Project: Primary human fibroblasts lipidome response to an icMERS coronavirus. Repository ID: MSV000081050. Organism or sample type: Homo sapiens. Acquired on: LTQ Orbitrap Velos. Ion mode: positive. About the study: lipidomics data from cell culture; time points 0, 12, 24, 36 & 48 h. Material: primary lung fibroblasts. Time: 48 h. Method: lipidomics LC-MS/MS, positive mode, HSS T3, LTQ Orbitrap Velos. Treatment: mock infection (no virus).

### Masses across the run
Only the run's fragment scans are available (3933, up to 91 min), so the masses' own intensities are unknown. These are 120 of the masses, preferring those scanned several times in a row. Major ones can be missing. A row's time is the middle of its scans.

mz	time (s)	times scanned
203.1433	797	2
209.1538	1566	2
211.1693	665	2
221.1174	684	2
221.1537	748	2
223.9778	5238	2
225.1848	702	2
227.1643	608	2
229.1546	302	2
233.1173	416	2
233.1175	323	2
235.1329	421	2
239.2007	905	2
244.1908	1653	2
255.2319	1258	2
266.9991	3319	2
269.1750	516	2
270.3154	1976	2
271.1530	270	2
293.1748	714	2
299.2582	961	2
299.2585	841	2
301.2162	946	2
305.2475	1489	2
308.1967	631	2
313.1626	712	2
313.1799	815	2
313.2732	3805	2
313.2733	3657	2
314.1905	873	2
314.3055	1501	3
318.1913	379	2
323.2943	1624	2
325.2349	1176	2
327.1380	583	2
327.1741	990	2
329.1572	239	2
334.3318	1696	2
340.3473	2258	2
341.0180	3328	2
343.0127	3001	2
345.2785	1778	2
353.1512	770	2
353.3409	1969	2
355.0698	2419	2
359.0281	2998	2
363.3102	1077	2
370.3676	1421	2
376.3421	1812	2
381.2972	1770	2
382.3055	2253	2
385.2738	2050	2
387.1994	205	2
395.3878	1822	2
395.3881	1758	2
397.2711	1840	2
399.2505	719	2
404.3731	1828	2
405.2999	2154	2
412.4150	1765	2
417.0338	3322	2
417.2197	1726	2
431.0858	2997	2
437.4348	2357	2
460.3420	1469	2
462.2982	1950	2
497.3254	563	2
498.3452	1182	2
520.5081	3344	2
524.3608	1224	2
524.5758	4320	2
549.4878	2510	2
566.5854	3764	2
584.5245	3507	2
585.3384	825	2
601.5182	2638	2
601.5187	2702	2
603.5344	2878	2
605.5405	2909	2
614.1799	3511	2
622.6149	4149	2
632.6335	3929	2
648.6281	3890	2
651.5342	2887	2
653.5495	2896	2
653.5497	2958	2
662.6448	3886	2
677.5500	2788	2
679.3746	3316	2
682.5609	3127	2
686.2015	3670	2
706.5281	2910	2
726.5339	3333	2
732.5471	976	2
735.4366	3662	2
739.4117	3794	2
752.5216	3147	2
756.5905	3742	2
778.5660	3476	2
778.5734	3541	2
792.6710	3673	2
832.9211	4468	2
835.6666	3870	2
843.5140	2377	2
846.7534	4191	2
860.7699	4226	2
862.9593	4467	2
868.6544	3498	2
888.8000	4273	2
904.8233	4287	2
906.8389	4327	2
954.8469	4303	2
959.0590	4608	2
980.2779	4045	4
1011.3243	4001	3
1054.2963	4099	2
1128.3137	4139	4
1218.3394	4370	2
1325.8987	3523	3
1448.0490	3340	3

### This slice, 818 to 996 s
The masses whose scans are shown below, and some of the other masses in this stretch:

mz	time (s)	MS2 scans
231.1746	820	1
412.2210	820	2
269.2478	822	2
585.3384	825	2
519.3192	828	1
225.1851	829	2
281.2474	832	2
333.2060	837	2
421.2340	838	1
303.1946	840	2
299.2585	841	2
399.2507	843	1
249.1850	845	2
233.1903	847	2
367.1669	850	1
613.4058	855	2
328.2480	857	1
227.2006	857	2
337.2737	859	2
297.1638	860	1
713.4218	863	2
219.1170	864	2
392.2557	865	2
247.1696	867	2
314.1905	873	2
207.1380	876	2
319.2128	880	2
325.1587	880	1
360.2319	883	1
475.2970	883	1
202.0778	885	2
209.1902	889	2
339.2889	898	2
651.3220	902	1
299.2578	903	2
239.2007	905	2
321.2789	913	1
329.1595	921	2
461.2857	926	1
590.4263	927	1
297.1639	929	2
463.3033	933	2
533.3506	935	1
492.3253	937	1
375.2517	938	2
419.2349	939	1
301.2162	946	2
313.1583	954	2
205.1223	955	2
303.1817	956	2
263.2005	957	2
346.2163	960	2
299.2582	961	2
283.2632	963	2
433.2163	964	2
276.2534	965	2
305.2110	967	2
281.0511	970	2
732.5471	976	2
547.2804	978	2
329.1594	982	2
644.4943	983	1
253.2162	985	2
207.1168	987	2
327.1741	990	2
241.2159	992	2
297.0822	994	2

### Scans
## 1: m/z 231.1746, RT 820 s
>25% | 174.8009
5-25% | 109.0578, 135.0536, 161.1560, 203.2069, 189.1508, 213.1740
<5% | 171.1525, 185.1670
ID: Tentative composition C16H23O+. This scan alone may not settle the call. Much of the strong signal is not assigned to this ion.

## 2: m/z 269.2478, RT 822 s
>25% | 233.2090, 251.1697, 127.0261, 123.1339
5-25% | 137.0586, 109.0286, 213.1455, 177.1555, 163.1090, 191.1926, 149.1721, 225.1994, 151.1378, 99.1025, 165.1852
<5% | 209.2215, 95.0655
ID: Composition C17H33O2+; not identified further. This scan alone may not settle the call. Much of the strong signal is not assigned to this ion.

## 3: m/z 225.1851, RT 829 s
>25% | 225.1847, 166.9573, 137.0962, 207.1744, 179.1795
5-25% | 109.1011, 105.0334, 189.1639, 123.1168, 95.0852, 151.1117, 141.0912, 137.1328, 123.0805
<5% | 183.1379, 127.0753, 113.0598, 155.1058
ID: Precursor loses H2O to 207.1744, 2 H2O to 189.1639, CH2O2 to 179.1795. Ion C14H25O2+, likely [M+H]+ of C14H24O2; structure open.

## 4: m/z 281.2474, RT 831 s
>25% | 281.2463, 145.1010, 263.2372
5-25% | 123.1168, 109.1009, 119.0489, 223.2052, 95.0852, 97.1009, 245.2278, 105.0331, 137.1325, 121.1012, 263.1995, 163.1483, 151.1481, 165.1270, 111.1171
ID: Composition C18H33O2+; not identified further.

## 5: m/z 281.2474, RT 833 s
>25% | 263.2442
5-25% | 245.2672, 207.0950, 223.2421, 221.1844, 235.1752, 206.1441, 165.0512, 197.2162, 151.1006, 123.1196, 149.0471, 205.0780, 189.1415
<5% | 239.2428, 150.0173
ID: Tentative composition C18H33O2+. Much of the strong signal is not assigned to this ion.

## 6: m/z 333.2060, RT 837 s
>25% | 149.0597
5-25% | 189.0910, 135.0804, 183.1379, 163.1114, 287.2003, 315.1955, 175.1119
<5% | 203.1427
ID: Composition C20H29O4+; not identified further.

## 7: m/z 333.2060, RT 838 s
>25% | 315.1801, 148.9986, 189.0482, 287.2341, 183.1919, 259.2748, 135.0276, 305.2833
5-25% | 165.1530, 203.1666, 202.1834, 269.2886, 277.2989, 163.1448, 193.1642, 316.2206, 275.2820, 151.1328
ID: Composition C20H29O4+; not identified further. This scan alone may not settle the call. Much of the strong signal is not assigned to this ion.

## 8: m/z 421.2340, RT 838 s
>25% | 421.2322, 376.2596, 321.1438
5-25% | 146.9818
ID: Composition C18H39NaO7P+; not identified further.

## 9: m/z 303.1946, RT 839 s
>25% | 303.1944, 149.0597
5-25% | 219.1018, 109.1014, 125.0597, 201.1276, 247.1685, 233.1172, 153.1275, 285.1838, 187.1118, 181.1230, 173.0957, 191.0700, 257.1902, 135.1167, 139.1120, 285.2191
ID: Tentative composition C19H27O3+.

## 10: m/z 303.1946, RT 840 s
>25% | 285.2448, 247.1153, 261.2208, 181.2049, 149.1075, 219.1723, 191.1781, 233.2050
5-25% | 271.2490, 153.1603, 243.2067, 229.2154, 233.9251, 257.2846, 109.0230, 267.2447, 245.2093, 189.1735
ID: Formula: undetermined. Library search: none.

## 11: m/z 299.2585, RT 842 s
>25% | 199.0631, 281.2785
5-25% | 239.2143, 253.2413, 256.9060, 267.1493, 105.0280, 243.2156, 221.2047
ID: Tentative composition C18H35O3+. This scan alone may not settle the call. Much of the strong signal is not assigned to this ion.

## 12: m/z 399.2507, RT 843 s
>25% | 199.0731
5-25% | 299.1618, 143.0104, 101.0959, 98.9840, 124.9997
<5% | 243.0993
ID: [M+H]+ of Tri(butoxyethyl)phosphate (C18H39O7P); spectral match. CCCCOCCOP(=O)(OCCOCCCC)OCCOCCCC

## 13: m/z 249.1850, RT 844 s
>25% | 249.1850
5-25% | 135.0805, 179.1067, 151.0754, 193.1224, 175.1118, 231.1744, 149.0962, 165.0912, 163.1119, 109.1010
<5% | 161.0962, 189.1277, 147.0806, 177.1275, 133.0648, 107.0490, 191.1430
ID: Ion C16H25O2+, likely [M+H]+ of C16H24O2; structure open.

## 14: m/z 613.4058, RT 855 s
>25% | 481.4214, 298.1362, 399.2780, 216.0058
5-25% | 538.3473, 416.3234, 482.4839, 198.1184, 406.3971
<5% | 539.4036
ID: Tentative composition C32H57N2O9+. This scan alone may not settle the call.

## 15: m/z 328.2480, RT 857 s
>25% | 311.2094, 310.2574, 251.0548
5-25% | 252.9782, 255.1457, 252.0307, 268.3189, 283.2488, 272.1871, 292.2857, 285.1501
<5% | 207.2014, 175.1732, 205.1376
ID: Tentative composition C18H34NO4+. Much of the strong signal is not assigned to this ion.

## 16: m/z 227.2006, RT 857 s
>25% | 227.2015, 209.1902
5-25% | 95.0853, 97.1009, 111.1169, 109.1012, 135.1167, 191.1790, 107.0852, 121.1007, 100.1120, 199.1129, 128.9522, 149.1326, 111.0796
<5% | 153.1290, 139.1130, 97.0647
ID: Ion C14H27O2+, likely [M+H]+ of C14H26O2; structure open.

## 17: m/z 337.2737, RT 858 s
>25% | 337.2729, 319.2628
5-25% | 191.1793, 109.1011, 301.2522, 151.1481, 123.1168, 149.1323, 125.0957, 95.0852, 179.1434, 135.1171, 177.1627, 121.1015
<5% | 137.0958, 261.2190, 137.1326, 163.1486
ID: Composition C21H37O3+; not identified further.

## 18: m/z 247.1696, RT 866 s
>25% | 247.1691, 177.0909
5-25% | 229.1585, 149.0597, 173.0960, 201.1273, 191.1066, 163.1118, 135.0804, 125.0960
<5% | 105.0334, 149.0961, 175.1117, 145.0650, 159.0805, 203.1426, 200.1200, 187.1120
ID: Composition C16H23O2+; not identified further.

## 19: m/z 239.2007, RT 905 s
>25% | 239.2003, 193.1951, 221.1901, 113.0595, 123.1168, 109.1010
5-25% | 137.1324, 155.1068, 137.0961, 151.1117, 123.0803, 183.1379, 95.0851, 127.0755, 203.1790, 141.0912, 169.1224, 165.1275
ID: Ion C15H27O2+, likely [M+H]+ of C15H26O2; structure open.

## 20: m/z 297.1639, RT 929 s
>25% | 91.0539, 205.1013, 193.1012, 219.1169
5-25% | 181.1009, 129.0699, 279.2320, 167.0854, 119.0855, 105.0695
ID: Composition C23H21+; not identified further.

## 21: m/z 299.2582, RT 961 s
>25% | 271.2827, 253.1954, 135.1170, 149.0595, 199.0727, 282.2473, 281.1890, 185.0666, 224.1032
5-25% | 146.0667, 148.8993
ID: Tentative composition C18H35O3+.

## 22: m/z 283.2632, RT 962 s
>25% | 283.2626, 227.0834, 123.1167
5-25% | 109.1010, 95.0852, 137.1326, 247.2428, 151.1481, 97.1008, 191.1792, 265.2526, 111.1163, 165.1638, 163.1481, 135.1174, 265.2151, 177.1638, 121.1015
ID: Precursor loses H2O to 265.2526, 2 H2O to 247.2428. Ion C18H35O2+, likely [M+H]+ of C18H34O2; structure open.

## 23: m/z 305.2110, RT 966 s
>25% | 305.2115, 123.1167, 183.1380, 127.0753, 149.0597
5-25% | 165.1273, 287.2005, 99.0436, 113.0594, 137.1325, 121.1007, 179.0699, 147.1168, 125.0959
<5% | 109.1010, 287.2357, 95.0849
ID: Composition C19H29O3+; not identified further.

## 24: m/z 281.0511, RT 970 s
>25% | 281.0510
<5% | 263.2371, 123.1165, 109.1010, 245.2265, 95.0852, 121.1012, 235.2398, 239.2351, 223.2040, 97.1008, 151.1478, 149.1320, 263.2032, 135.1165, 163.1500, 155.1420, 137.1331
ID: Formula: undetermined. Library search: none.

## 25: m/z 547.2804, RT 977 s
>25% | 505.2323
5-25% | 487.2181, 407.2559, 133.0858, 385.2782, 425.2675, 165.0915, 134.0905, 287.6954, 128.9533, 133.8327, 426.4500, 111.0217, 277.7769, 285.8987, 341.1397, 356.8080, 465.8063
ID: Precursor loses C3H6 to 505.2323. Small ions: 165.0915 C10H13O2+, 133.0858 C6H13O3+. Formula: undetermined. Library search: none.

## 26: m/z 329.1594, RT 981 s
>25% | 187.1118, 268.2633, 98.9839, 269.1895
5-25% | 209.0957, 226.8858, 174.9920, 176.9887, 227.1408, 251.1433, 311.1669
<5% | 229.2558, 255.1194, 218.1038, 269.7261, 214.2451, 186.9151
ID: Tentative composition C16H25O7+. The call may need more than this one scan.

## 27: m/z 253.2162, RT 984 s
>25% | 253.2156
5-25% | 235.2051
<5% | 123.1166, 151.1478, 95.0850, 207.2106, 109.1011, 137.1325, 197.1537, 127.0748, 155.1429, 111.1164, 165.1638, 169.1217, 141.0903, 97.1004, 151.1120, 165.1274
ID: Composition C16H29O2+; not identified further.

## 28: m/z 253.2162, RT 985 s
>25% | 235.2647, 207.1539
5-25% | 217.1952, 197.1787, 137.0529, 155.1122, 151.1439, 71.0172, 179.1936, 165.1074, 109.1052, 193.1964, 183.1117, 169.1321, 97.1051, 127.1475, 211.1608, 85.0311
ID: Precursor loses 2 H2O to 217.1952, C2H4O2 to 193.1964. Tentative composition C16H29O2+. Much of the strong signal is not assigned to this ion.

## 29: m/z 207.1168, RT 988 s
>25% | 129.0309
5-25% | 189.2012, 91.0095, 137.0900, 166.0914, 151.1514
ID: Composition C16H15+; not identified further. This scan alone may not settle the call. Much of the strong signal is not assigned to this ion.

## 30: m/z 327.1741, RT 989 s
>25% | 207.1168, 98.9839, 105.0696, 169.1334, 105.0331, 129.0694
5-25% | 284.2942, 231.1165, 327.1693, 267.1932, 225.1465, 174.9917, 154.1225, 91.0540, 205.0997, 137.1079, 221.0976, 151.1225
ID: Tentative composition C24H23O+.
Ranked candidates for C24H22O [M+H]+: O=C(CC(CC=Cc1ccccc1)c1ccccc1)c1ccccc1 (in silico): 7%; 1,3,4-triphenylhex-5-en-1-one, C=CC(c1ccccc1)C(CC(=O)c1ccccc1)c1ccccc1: 6%; CC(=CC(CC(=O)c1ccccc1)c1ccccc1)c1ccccc1 (in silico): 3%; something else: 84%

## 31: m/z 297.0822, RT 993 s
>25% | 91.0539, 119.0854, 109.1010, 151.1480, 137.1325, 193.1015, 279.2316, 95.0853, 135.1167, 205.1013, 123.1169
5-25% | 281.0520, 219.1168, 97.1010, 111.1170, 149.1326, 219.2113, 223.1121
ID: Small ions: 95.0853 C7H11+, 91.0539 C7H7+. Commonly read as 91.0539 (benzyl or tropylium), though other structures fit. Formula: undetermined. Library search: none.

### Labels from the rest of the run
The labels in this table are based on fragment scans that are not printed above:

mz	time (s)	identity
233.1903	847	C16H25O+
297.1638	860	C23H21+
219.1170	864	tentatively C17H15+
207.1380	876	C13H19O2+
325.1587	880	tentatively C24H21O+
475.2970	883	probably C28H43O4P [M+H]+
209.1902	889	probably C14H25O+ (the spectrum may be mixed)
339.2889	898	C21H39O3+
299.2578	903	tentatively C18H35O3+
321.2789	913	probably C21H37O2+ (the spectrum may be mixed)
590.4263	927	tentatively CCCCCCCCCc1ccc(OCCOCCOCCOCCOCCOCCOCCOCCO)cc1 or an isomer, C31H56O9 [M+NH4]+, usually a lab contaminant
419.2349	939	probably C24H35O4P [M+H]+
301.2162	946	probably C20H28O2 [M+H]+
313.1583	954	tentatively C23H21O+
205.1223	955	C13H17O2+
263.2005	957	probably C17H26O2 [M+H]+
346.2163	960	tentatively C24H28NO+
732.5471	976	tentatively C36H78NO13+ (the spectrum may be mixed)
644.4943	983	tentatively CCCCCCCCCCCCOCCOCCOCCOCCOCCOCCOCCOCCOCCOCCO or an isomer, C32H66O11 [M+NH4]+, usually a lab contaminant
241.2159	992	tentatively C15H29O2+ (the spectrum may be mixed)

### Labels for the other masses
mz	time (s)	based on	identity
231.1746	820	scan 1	tentatively C16H23O+ (the spectrum may be mixed)
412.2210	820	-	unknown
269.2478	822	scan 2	probably C17H33O2+ (the spectrum may be mixed)
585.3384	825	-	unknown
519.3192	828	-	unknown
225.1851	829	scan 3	probably C14H24O2 [M+H]+
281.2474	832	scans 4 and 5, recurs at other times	C18H33O2+ (perhaps background, or a peak's tail)
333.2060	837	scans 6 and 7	C20H29O4+
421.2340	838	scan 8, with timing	probably [M+Na]+ of the molecule that gives 399.2507 (putatively Tri(butoxyethyl)phosphate), usually a lab contaminant
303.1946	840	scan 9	tentatively C19H27O3+
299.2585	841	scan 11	tentatively C18H35O3+ (the spectrum may be mixed)
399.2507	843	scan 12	putatively Tri(butoxyethyl)phosphate, C18H39O7P [M+H]+, usually a lab contaminant
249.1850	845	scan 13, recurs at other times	probably C16H24O2 [M+H]+ (perhaps background, or a peak's tail)
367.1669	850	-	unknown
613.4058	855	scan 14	tentatively C32H57N2O9+
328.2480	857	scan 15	tentatively C18H34NO4+ (the spectrum may be mixed)
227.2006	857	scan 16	probably C14H26O2 [M+H]+
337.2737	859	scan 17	C21H37O3+
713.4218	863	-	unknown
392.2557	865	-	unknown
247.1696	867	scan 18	C16H23O2+
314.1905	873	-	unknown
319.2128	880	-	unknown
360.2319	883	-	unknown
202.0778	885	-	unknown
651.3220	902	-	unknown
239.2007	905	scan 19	probably C15H26O2 [M+H]+
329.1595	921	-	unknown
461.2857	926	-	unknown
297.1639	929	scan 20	C23H21+
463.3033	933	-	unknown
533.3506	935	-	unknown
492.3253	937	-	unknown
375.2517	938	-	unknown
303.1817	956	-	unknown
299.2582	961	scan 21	tentatively C18H35O3+
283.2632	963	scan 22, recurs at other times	probably C18H34O2 [M+H]+ (perhaps background, or a peak's tail)
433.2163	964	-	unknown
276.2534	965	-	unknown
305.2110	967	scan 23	C19H29O3+
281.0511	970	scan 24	unknown
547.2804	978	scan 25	unknown
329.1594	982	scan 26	tentatively C16H25O7+
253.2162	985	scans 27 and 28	C16H29O2+
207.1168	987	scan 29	probably C16H15+ (the spectrum may be mixed)
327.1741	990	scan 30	tentatively C24H23O+
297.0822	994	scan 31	unknown

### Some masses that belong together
- At 843 s, 2 masses probably come from one molecule, putatively Tri(butoxyethyl)phosphate (C18H39O7P), usually a lab contaminant: 399.2507 [M+H]+ and 421.2340 [M+Na]+.